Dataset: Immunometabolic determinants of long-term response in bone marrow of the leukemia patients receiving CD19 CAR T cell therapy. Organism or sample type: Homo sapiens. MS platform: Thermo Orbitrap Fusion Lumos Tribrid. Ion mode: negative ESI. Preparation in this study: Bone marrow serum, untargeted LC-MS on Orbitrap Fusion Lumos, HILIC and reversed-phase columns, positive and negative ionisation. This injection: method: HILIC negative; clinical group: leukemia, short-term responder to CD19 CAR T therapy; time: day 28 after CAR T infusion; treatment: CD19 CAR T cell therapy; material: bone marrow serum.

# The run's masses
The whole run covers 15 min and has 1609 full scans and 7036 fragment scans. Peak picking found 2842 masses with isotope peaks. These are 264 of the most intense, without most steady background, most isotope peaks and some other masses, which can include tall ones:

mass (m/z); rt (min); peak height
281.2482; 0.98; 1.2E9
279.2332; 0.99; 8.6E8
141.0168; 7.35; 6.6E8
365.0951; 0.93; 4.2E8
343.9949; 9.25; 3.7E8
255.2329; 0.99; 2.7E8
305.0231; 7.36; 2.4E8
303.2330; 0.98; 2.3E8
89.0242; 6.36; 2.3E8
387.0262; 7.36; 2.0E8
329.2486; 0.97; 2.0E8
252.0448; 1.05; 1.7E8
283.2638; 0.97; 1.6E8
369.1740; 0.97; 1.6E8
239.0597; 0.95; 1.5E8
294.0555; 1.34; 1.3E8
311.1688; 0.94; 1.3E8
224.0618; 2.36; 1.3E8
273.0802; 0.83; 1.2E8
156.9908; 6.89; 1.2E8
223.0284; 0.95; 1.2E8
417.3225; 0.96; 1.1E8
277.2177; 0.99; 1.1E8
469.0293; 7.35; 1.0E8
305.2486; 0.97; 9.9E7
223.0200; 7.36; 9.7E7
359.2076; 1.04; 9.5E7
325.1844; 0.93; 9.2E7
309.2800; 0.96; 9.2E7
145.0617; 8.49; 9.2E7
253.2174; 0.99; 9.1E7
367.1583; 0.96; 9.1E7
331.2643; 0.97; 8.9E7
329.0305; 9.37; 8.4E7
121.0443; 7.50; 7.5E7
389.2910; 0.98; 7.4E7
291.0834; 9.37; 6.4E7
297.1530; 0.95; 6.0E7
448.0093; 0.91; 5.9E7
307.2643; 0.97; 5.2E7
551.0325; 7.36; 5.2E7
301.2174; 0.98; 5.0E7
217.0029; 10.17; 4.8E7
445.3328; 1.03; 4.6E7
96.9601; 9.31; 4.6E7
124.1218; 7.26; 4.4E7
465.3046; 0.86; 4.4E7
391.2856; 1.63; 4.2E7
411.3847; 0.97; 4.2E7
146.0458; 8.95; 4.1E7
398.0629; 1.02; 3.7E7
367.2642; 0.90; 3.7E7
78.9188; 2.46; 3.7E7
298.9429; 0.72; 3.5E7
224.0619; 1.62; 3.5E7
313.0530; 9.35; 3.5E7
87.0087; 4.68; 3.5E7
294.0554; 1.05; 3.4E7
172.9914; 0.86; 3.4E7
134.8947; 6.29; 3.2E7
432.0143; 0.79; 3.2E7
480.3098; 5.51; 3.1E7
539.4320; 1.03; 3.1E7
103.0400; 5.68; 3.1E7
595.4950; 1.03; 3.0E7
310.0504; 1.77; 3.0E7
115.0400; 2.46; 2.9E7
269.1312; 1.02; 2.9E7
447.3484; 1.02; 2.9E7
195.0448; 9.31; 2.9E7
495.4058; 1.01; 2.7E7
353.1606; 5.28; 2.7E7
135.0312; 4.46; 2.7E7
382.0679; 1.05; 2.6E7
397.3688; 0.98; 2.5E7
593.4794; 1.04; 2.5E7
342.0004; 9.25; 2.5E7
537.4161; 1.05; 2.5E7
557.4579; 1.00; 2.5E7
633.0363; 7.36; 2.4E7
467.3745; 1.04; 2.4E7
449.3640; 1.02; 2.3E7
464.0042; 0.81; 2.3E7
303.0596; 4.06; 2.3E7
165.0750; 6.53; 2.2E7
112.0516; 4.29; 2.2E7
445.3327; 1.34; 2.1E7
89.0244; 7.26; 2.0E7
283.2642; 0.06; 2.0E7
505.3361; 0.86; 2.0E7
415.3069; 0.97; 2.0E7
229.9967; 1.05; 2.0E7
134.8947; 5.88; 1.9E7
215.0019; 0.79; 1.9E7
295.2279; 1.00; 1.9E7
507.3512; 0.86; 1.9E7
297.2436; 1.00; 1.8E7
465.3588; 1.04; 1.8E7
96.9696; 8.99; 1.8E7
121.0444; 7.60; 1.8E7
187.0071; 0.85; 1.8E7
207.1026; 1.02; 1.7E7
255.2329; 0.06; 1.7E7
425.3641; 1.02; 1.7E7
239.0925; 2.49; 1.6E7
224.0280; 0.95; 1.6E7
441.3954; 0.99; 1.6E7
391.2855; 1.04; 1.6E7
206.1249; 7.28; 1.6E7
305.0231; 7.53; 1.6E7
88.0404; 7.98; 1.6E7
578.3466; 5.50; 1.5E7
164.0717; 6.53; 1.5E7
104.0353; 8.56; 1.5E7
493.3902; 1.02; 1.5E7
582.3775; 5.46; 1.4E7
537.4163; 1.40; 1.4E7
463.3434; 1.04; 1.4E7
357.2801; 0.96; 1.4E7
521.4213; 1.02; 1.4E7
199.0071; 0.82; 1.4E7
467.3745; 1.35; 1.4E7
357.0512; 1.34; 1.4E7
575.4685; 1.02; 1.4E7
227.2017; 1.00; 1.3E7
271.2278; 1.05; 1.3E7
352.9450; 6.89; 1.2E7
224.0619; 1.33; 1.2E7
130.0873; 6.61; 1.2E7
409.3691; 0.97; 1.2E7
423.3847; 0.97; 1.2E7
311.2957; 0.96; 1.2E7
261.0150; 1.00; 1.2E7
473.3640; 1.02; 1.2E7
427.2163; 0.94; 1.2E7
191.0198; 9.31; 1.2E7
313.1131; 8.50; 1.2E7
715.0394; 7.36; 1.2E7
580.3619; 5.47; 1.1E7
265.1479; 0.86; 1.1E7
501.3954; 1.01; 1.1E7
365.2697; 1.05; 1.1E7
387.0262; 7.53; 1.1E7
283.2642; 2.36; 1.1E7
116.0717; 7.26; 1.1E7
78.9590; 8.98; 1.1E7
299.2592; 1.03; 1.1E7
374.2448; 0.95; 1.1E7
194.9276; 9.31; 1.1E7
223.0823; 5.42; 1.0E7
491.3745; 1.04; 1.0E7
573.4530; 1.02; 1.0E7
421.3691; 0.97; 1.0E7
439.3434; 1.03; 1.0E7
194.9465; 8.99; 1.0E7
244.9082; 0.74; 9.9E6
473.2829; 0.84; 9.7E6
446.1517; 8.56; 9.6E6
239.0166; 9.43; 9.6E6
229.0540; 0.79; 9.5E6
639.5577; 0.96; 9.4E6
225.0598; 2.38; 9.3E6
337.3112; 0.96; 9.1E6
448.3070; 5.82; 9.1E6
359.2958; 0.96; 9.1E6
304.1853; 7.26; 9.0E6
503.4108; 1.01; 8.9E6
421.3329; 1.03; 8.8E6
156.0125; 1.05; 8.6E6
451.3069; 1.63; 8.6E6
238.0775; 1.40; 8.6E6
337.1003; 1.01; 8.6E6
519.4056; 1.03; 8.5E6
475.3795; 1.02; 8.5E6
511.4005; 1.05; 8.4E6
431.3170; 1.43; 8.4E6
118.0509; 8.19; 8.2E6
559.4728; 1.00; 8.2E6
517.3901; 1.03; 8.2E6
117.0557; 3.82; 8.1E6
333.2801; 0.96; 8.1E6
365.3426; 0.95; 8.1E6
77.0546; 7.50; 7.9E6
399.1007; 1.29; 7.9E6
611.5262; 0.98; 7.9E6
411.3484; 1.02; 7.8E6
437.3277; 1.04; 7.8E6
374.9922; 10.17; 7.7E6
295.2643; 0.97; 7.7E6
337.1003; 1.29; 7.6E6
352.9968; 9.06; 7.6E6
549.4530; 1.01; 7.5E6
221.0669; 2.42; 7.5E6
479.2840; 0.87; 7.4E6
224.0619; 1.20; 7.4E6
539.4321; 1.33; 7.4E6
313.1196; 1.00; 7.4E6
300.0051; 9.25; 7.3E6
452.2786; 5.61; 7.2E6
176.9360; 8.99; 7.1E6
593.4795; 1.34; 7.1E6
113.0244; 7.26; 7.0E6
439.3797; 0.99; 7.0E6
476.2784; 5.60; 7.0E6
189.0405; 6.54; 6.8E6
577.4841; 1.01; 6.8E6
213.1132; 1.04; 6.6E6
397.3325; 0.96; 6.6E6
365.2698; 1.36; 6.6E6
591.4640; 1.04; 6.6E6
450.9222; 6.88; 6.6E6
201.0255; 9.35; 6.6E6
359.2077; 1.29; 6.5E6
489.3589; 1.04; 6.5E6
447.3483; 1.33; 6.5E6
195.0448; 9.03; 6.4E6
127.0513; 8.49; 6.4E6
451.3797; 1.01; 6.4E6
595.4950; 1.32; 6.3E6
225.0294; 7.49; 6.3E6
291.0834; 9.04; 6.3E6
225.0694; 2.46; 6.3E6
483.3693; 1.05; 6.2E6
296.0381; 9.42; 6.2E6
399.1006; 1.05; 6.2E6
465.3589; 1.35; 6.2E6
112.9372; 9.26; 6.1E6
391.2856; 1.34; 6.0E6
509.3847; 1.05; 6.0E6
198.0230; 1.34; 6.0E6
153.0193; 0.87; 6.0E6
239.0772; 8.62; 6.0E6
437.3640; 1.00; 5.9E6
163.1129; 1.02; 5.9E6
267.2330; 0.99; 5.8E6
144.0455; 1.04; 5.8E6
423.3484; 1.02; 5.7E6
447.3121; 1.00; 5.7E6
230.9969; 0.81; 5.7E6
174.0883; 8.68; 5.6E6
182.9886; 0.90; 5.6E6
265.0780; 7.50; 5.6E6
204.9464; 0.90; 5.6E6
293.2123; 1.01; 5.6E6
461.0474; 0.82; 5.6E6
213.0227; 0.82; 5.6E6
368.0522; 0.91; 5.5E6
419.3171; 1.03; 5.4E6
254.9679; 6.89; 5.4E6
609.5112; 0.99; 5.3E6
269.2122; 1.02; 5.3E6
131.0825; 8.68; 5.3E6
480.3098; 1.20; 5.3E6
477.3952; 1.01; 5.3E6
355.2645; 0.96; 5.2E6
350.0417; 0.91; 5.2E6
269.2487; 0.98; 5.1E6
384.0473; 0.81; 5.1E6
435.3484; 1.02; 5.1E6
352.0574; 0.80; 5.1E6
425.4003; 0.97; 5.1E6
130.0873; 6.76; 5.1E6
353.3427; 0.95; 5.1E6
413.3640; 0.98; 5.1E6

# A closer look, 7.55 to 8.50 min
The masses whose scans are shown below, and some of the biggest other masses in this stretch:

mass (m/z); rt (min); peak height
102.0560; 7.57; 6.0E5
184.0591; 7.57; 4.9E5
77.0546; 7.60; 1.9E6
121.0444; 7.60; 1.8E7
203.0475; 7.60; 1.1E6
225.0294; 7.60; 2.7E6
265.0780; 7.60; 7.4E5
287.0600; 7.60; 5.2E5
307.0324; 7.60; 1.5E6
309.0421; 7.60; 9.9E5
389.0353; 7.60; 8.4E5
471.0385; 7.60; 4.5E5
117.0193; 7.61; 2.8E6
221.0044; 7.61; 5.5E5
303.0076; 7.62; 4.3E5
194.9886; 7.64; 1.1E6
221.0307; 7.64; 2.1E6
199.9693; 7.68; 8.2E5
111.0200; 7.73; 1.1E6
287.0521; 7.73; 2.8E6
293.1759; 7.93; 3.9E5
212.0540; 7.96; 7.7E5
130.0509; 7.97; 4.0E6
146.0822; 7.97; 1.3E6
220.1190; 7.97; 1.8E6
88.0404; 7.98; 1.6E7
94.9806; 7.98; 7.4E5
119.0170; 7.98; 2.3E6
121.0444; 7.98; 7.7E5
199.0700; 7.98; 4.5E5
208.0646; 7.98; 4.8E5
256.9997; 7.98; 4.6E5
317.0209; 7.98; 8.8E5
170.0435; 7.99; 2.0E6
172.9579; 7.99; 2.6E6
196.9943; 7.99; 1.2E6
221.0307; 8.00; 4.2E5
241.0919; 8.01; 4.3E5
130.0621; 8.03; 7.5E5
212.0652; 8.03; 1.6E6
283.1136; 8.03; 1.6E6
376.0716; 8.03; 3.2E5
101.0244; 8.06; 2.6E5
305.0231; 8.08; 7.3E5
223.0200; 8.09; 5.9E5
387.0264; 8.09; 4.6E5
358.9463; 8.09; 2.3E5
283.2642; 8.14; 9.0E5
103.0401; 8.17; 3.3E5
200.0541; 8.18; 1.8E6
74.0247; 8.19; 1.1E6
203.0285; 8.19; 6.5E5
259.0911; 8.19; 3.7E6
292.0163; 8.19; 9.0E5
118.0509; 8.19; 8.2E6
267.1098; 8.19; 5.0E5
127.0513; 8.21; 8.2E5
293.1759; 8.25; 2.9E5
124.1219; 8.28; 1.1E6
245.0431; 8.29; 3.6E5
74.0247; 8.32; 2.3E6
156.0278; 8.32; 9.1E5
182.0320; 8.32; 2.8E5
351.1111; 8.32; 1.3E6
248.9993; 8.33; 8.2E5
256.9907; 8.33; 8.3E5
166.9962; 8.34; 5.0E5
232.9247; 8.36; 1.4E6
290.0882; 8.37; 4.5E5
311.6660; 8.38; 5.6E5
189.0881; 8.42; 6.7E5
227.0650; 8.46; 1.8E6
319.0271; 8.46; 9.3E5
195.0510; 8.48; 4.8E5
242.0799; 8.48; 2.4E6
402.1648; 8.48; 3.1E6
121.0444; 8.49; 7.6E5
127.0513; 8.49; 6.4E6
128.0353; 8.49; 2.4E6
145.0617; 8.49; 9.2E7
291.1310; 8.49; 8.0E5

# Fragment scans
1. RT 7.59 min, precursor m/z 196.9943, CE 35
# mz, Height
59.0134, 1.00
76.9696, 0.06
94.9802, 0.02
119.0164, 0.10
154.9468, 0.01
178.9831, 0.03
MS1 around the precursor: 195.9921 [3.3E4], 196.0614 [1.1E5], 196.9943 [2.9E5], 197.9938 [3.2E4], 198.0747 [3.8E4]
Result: Candidate ion formulas, none certain: C5H9O4S2- 0.68. If right, neutral C5H10O4S2, [M-H]-. Under C5H9O4S2-: assigned product ions: 119.0164 C4H7O2S-, 76.9696 CHO2S-, 59.0134 C2H3O2-.

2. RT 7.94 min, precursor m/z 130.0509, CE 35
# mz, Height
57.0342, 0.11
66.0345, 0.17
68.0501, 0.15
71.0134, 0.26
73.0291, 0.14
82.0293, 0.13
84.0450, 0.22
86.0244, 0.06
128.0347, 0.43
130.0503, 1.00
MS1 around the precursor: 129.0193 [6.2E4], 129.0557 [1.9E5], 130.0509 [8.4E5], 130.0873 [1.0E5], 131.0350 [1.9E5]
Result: Neutral formula C5H9NO3 ([M-H]-); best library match 4-hydroxyproline, SMILES O=C(O)C1CC(O)CN1.
Annotated peaks: 57.0342 C3H5O- (loss of C2H3NO2) | 66.0345 C4H4N- (loss of CH2O2 + H2O) | 68.0501 C4H6N- (loss of CH2O3) | 71.0134 C3H3O2- (loss of C2H5NO) | 73.0291 C3H5O2- (loss of C2H3NO) | 82.0293 C4H4NO- (loss of CH4O2) | 84.0450 C4H6NO- (loss of CH2O2) | 86.0244 C3H4NO2- (loss of C2H4O) | 130.0503 C5H8NO3- precursor

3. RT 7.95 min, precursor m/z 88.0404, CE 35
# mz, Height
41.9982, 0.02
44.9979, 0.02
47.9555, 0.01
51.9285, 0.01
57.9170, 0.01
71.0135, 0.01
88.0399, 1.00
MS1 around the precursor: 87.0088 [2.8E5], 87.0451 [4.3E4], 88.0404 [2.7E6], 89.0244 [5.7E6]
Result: The ion is C3H6NO2-. May be an in-source fragment.
Annotated peaks: 41.9982 CNO- (loss of C2H6O) | 44.9979 CHO2- (loss of C2H5N) | 71.0135 C3H3O2- (loss of NH3) | 88.0399 C3H6NO2- precursor

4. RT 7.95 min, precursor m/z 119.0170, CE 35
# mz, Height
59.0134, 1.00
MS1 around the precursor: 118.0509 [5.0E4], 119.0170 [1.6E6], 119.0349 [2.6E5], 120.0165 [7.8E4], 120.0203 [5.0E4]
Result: Ion formula probably C4H7O2S-. This ion alone may not settle the call.
Annotated peaks: 59.0134 C2H3O2- (loss of C2H4S)

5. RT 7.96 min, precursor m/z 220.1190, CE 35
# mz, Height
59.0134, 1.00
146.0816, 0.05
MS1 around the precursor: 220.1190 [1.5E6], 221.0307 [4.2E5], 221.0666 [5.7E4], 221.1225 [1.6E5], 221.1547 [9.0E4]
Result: Likely Carnitine, C[N+](C)(C)CC(O)CC(=O)O (C7H15NO3, [M+CH3COO]-).
Chance of each structure for C7H16NO3 [M+CH3COO]-: Carnitine, C[N+](C)(C)CC(O)CC(=O)O (75%) | something else (25%)
Annotated peaks: 59.0134 C2H3O2- acetate or sugar cross-ring ion | 146.0816 C6H12NO3- (loss of C3H6O2)

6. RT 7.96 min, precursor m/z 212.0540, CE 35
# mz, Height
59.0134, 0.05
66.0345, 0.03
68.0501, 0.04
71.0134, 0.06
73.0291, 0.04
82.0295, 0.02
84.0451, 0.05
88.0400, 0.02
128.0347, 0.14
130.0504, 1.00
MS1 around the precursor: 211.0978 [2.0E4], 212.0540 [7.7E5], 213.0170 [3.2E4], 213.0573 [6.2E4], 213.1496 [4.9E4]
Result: Elutes with scan 2, and together they fit one molecule, C5H9NO3, as [M-H]- there and [M-H+CH3COONa]- here. Without that clue: Low-mass fragments fit 130.0504 C5H8NO3-, 128.0347 C5H6NO3-, 84.0451 C4H6NO-, 71.0134 C3H3O2-, 59.0134 C2H3O2-.

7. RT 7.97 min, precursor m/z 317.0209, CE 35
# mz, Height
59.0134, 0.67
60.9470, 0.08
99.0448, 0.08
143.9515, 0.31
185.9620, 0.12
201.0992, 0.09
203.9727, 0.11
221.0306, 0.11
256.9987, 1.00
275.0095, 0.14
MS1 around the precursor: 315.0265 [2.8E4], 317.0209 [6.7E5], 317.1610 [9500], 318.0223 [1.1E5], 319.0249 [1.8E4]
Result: Mass differences fit C2H2O to 275.0095, C2H4O2 to 256.9987. Candidate ion formulas, none certain: C9H11N4O5P2- 0.74. If right, neutral C9H12N4O5P2, [M-H]-. Under C9H11N4O5P2-: peaks explained: 275.0095 C7H9N4O4P2-, 256.9987 C7H7N4O3P2-, 203.9727 C4H4N3O3P2-, 99.0448 C5H7O2-, 59.0134 C2H3O2-.

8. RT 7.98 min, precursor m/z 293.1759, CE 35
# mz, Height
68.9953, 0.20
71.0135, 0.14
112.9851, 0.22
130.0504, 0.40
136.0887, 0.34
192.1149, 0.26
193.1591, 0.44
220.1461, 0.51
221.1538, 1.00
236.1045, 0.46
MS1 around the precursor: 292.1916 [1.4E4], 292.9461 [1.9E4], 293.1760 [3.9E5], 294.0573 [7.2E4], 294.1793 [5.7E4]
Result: The ion is C17H25O4-. Likely class: Prenol lipids.
Annotated peaks: 71.0135 C3H3O2- | 136.0887 C9H12O-• | 192.1149 C12H16O2-• | 193.1591 C13H21O- | 220.1461 C14H20O2-• | 221.1538 C14H21O2- (loss of C3H4O2) | 236.1045 C13H16O4-•

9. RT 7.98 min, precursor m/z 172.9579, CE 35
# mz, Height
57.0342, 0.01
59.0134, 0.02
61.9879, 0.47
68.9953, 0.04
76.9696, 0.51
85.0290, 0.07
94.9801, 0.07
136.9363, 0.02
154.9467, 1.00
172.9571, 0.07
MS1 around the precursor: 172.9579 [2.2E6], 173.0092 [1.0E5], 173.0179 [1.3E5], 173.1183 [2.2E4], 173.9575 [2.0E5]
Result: Reads as inorganic or metal-containing ion.

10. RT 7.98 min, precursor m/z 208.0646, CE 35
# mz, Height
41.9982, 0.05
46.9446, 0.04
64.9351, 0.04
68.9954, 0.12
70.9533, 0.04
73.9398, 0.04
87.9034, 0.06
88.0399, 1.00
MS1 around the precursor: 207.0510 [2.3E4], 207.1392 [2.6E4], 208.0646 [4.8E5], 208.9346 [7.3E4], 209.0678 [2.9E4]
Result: Candidate ion formulas, none certain: C7H14NO4S- 0.62. If right, neutral C7H15NO4S, [M-H]-. Under C7H14NO4S-: fragment formulas: 88.0399 C3H6NO2-, 41.9982 CNO-.

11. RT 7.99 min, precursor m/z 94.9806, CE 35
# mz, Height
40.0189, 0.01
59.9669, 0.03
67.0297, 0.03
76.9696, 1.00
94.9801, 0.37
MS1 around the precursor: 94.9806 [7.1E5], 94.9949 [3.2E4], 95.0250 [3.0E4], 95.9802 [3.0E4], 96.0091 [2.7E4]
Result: Reads as inorganic or metal-containing ion. This scan alone may not settle the call.

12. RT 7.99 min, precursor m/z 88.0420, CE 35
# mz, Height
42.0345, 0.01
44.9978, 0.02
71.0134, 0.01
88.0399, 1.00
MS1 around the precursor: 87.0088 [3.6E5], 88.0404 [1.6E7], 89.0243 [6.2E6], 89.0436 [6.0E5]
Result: The ion is C3H6NO2-.
Annotated peaks: 42.0345 C2H4N- (loss of CH2O2) | 44.9978 CHO2- (loss of C2H5N) | 71.0134 C3H3O2- (loss of NH3) | 88.0399 C3H6NO2- precursor

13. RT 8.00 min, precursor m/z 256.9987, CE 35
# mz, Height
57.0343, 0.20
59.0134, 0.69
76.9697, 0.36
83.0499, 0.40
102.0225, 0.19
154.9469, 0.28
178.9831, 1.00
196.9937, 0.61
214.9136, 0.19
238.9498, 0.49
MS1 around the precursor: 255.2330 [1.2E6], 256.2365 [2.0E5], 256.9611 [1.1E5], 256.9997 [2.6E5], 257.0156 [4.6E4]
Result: Low-mass fragments fit 59.0134 C2H3O2-, 57.0343 C3H5O-.

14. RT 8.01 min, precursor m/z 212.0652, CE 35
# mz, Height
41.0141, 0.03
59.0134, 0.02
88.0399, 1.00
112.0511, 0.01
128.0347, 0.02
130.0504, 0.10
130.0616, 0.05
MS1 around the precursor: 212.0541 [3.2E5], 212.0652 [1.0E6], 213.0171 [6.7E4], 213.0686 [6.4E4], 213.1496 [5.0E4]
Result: Low-mass fragments fit 130.0504 C5H8NO3-, 88.0399 C3H6NO2-.

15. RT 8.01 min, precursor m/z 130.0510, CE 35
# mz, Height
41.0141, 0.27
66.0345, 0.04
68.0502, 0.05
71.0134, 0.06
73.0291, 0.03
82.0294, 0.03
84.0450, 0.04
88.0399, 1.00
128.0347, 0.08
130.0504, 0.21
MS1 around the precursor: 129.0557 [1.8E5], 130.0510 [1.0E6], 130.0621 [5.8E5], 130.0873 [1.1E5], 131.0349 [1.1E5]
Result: The ion is C5H8NO3-.
Annotated peaks: 66.0345 C4H4N- (loss of CH2O2 + H2O) | 68.0502 C4H6N- (loss of CH2O3) | 71.0134 C3H3O2- (loss of C2H5NO) | 88.0399 C3H6NO2- (loss of C2H2O) | 130.0504 C5H8NO3- precursor

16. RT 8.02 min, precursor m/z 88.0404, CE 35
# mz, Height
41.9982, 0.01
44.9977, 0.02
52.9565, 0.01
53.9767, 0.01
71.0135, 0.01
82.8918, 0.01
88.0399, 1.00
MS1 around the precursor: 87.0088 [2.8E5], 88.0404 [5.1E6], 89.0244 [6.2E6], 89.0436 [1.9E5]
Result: The ion is C3H6NO2-. Likely class: Carboxylic acids and derivatives.
Annotated peaks: 41.9982 CNO- (loss of C2H6O) | 44.9977 CHO2- (loss of C2H5N) | 71.0135 C3H3O2- (loss of NH3) | 88.0399 C3H6NO2- precursor

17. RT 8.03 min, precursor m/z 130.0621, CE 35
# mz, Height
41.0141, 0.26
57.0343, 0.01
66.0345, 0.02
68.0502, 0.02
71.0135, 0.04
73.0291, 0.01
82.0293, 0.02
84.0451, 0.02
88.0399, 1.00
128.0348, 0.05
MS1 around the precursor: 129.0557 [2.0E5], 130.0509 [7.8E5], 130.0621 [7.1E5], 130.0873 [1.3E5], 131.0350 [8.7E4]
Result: The ion is C4H8N3O2-. Likely class: Carboxylic acids and derivatives.
Annotated peaks: 88.0399 C3H6NO2- (loss of CH2N2)

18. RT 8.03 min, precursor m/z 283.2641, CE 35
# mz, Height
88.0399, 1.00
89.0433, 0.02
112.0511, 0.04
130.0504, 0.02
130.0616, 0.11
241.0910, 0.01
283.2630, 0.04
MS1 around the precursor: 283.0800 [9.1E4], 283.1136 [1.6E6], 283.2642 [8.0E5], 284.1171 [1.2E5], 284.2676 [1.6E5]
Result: The ion is C18H35O2-. Much of the strong signal is not assigned to this ion. The spectrum may be mixed.

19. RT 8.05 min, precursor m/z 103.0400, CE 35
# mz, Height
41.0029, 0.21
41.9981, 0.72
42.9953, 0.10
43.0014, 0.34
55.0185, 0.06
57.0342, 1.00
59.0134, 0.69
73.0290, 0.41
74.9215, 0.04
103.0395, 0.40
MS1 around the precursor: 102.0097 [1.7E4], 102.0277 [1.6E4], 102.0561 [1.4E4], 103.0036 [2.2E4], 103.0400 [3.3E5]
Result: The ion is C4H7O3-.
Annotated peaks: 41.0029 C2HO- (loss of C2H6O2) | 55.0185 C3H3O- (loss of CH4O2) | 57.0342 C3H5O- (loss of CH2O2) | 59.0134 C2H3O2- (loss of C2H4O) | 73.0290 C3H5O2- (loss of CH2O) | 103.0395 C4H7O3- precursor

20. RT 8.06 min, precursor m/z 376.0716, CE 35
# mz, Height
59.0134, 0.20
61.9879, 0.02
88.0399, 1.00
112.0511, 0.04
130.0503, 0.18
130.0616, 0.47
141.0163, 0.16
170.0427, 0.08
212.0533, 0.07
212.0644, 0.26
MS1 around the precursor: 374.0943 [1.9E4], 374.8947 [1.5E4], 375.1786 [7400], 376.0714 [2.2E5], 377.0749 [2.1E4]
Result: Low-mass fragments fit 130.0503 C5H8NO3-, 88.0399 C3H6NO2-, 59.0134 C2H3O2-.

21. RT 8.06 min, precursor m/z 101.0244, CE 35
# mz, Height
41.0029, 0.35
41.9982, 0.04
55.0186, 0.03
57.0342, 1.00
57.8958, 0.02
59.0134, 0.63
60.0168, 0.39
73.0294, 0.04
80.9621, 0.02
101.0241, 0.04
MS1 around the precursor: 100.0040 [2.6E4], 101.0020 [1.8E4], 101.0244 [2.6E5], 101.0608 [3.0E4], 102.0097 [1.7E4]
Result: The ion is C4H5O3-.
Annotated peaks: 41.0029 C2HO- (loss of C2H4O2) | 57.0342 C3H5O- (loss of CO2) | 59.0134 C2H3O2- (loss of C2H2O) | 101.0241 C4H5O3- precursor

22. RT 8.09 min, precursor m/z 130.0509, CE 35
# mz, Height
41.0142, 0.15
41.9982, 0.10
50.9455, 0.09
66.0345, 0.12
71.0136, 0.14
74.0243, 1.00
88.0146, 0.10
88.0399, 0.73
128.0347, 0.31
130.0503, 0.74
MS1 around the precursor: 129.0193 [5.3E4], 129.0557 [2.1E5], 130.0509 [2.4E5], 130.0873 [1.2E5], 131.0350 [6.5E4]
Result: The ion is C5H8NO3-. Likely class: Carboxylic acids and derivatives.
Annotated peaks: 41.9982 CNO- (loss of C4H8O2) | 66.0345 C4H4N- (loss of CH2O2 + H2O) | 71.0136 C3H3O2- (loss of C2H5NO) | 74.0243 C2H4NO2- (loss of C3H4O) | 88.0399 C3H6NO2- (loss of C2H2O) | 130.0503 C5H8NO3- precursor

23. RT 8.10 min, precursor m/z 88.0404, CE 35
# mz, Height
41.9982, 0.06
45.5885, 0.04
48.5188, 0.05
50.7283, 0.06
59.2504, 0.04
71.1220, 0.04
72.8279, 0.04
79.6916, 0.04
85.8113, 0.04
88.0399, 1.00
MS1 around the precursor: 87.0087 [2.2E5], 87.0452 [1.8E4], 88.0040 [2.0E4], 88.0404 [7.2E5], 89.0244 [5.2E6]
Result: The ion is C3H6NO2-. This scan alone may not settle the call.

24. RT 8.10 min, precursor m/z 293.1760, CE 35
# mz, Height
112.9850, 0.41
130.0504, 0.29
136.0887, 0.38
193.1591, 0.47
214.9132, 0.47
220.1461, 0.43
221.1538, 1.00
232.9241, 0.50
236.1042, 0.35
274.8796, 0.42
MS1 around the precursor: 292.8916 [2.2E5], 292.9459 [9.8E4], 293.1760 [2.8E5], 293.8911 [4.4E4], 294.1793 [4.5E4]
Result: Ion C17H25O4-, likely [M-H]- of C17H26O4; structure open.
Chance of each structure for C17H26O4 [M-H]-: CC(C)(C)C1=CC(O)(CCC(=O)O)C=C(C(C)(C)C)C1=O (23%) | 2-(3,5-ditert-butyl-4-hydroxyphenoxy)propanoic acid, CC(Oc1cc(C(C)(C)C)c(O)c(C(C)(C)C)c1)C(=O)O (6%) | something else (71%)
Annotated peaks: 136.0887 C9H12O-• | 193.1591 C13H21O- | 220.1461 C14H20O2-• | 221.1538 C14H21O2- (loss of C3H4O2) | 236.1042 C13H16O4-•

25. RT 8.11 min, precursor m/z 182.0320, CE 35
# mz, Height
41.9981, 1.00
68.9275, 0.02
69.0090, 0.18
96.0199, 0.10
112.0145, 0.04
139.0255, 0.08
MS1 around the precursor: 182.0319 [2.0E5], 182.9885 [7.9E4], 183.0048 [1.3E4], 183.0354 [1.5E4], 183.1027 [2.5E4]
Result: Ion C5H4N5O3-, likely [M-H]- of C5H5N5O3; structure open.
Chance of each structure for C5H5N5O3 [M-H]-: Spiroiminodihydantoin, NC1=NC2(NC(=O)NC2=O)C(=O)N1 (23%) | 5-amino-3,7-dihydropurine-2,6,8-trione, NC12NC(=O)N=C1NC(=O)NC2=O (12%) | 2-amino-4-hydroxy-1,9-dihydropurine-6,8-dione, NC1=NC2(O)NC(=O)N=C2C(=O)N1 (5%) | something else (60%)
Annotated peaks: 41.9981 CNO- | 69.0090 C2HN2O- | 96.0199 C3H2N3O- (loss of C2H2N2O2) | 112.0145 C3H2N3O2- (loss of C2H2N2O) | 139.0255 C4H3N4O2- (loss of HNCO)

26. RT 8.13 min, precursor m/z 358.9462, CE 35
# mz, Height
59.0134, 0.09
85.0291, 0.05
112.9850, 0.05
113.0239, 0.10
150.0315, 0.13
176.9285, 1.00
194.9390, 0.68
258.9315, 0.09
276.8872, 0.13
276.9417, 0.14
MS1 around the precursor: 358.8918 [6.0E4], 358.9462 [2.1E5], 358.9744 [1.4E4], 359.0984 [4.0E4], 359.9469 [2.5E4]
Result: Reads as inorganic or metal-containing ion.

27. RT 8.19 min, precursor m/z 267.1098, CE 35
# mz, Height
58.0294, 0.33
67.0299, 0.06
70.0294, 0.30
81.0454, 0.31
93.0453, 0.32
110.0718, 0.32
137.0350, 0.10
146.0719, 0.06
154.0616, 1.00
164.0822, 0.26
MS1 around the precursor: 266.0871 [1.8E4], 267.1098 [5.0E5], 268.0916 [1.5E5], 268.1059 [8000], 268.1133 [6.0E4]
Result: Putatively N-Acetyl-L-carnosine (C11H16N4O4, [M-H]-): O=C(O)C(Cc1cnc[nH]1)NC(=O)CCNC(C)=O. (Peptidomimetics).
Annotated peaks: 58.0294 C2H4NO- | 67.0299 C3H3N2- | 70.0294 C3H4NO- | 81.0454 C4H5N2- | 93.0453 C5H5N2- | 110.0718 C5H8N3- | 137.0350 C6H5N2O2- | 154.0616 C6H8N3O2- | 164.0822 C8H10N3O-

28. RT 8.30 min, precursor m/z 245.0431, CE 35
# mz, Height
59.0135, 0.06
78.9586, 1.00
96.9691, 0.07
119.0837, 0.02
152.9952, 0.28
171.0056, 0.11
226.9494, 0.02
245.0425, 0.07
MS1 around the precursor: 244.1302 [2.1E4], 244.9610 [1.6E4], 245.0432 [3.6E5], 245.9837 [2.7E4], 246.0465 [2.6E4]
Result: The ion is C6H14O8P-.
Annotated peaks: 59.0135 C2H3O2- | 78.9586 O3P- | 96.9691 H2O4P- | 152.9952 C3H6O5P- (loss of C3H8O3) | 171.0056 C3H8O6P- (loss of C3H6O2) | 245.0425 C6H14O8P- precursor

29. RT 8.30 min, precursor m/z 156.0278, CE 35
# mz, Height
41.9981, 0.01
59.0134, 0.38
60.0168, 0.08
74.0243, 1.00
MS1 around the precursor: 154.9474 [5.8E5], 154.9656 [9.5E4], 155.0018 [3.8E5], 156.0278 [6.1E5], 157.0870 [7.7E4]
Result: The ion is C4H7NNaO4-. This ion alone may not settle the call.
Annotated peaks: 59.0134 C2H3O2- (loss of C2H4NNaO2) | 74.0243 C2H4NO2- (loss of C2H3NaO2)

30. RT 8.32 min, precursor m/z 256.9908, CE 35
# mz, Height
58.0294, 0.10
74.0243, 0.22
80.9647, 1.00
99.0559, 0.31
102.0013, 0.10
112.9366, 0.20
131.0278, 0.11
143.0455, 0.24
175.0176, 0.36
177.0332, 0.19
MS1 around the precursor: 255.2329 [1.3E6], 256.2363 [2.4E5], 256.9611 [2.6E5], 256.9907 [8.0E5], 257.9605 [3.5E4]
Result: The ion is C5H9N2O6S2-. Likely class: Carboxylic acids and derivatives.
Annotated peaks: 58.0294 C2H4NO- | 74.0243 C2H4NO2- | 80.9647 HO3S- | 99.0559 C4H7N2O- | 102.0013 C3H4NOS- | 112.9366 HO3S2- | 131.0278 C4H7N2OS- | 143.0455 C5H7N2O3- | 175.0176 C5H7N2O3S- (loss of H2O3S) | 177.0332 C5H9N2O3S- (loss of SO3)

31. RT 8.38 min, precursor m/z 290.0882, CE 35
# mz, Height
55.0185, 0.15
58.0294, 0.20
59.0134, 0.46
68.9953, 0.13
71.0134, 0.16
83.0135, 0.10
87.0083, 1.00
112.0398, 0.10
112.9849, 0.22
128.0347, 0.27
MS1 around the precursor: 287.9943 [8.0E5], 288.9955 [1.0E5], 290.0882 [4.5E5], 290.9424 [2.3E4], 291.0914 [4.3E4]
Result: Ion C11H16NO8-, likely [M-H]- of C11H17NO8; structure open.
Chance of each structure for C11H17NO8 [M-H]-: 5-N-Acetyl-2-deoxy-2,3-didehydro-neuraminic acid, CC(=O)NC1C(O)C=C(C(=O)O)OC1C(O)C(O)CO (21%) | C=C(OC1C(O)C(CO)OC(O)C1NC(C)=O)C(=O)O (4%) | CC(=O)NC1C2CC(O)(OC1C(O)C(O)CO)C(=O)O2 (4%) | something else (71%)
Annotated peaks: 55.0185 C3H3O- | 58.0294 C2H4NO- | 59.0134 C2H3O2- | 71.0134 C3H3O2- | 83.0135 C4H3O2- | 87.0083 C3H3O3- | 112.0398 C5H6NO2- | 128.0347 C5H6NO3-

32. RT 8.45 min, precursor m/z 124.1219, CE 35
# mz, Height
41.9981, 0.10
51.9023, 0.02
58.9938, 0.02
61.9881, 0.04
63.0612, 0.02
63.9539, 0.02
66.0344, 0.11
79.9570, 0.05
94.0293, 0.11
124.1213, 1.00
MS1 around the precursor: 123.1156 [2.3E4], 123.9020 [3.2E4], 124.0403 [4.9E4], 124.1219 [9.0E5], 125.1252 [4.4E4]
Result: No confident match or formula.

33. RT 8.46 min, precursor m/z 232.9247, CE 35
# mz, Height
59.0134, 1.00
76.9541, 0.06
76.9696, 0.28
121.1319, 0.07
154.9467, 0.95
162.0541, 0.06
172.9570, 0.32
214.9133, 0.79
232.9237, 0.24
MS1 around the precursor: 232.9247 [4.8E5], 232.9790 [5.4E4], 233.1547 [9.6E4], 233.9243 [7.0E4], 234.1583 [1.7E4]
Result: Reads as inorganic or metal-containing ion.

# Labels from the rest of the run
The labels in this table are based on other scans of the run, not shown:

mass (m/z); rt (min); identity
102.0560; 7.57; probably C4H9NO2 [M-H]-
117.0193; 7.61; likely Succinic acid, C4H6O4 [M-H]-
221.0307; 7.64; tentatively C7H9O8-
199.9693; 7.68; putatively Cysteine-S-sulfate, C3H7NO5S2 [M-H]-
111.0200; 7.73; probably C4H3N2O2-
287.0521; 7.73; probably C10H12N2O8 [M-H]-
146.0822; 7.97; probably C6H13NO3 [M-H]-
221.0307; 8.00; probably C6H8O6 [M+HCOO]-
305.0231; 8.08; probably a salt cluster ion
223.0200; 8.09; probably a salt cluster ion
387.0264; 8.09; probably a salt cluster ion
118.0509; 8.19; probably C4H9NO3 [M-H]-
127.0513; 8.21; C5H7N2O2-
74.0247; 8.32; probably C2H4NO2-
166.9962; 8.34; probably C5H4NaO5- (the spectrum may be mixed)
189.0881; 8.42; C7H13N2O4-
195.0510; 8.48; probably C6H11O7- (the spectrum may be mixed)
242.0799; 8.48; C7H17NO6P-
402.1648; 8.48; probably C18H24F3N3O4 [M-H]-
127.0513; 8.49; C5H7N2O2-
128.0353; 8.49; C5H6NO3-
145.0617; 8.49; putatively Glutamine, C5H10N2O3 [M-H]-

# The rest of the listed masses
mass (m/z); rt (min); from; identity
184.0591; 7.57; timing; probably [M-H+CH3COONa]- of the molecule that gives 102.0560 (C4H9NO2)
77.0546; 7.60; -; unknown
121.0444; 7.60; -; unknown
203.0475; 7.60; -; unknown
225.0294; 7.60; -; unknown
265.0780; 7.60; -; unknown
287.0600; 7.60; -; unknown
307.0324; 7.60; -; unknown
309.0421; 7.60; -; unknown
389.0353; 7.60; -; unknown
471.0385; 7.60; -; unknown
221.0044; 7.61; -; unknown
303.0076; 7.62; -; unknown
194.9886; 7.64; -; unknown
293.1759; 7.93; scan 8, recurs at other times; C17H25O4- (perhaps background, or a peak's tail)
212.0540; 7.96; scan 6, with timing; probably [M-H+CH3COONa]- of the molecule that gives 130.0509 (putatively 4-hydroxyproline)
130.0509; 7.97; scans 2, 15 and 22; putatively 4-hydroxyproline, C5H9NO3 [M-H]-
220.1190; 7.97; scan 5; likely Carnitine, C7H15NO3 [M+CH3COO]-
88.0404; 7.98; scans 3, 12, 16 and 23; C3H6NO2-
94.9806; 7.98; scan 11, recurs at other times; probably an inorganic or metal-containing ion (perhaps background, or a peak's tail)
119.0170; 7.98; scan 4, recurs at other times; tentatively C4H7O2S- (perhaps background, or a peak's tail)
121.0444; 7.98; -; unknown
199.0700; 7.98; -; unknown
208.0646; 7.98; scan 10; unknown
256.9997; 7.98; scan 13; unknown
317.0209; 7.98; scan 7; unknown
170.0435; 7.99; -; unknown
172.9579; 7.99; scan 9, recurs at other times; probably an inorganic or metal-containing ion (perhaps background, or a peak's tail)
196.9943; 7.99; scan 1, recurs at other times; unknown (perhaps background, or a peak's tail)
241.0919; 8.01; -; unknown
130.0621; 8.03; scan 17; C4H8N3O2-
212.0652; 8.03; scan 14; unknown
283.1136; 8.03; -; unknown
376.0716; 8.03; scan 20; unknown
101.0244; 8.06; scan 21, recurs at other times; C4H5O3- (perhaps background, or a peak's tail)
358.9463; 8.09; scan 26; probably an inorganic or metal-containing ion
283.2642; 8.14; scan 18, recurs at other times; probably C18H35O2- (the spectrum may be mixed) (perhaps background, or a peak's tail)
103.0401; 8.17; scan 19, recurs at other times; C4H7O3- (perhaps background, or a peak's tail)
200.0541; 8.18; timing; probably [M-H+CH3COONa]- of the molecule that gives 118.0509 (C4H9NO3)
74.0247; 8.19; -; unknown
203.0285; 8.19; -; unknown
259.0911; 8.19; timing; probably [2M+Na-2H]- of the molecule that gives 118.0509 (C4H9NO3)
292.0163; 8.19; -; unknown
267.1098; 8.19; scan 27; putatively N-Acetyl-L-carnosine, C11H16N4O4 [M-H]-
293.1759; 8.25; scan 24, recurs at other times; probably C17H26O4 [M-H]- (perhaps background, or a peak's tail)
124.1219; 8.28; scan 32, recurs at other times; unknown (perhaps background, or a peak's tail)
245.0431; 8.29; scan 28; C6H14O8P-
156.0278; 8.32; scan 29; probably C4H7NNaO4-
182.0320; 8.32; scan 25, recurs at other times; probably C5H5N5O3 [M-H]- (perhaps background, or a peak's tail)
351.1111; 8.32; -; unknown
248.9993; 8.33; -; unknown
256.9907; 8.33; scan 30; C5H9N2O6S2-
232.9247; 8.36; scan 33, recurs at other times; probably an inorganic or metal-containing ion (perhaps background, or a peak's tail)
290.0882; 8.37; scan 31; probably C11H17NO8 [M-H]-
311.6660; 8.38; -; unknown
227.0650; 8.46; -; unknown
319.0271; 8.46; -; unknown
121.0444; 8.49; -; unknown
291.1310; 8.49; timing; probably [2M-H]- of the molecule that gives 145.0617 (putatively Glutamine)

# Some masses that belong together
- At 7.57 min, 2 masses probably come from one molecule, C4H9NO2: 102.0560 [M-H]- and 184.0591 [M-H+CH3COONa]-.
- At 7.97 min, 2 masses probably come from one molecule, putatively 4-hydroxyproline (C5H9NO3): 130.0509 [M-H]- and 212.0540 [M-H+CH3COONa]-.
- At 8.19 min, 3 masses probably come from one molecule, C4H9NO3: 118.0509 [M-H]-, 200.0541 [M-H+CH3COONa]- and 259.0911 [2M+Na-2H]-.
- At 8.49 min, 2 masses probably come from one molecule, putatively Glutamine (C5H10N2O3): 145.0617 [M-H]- and 291.1310 [2M-H]-.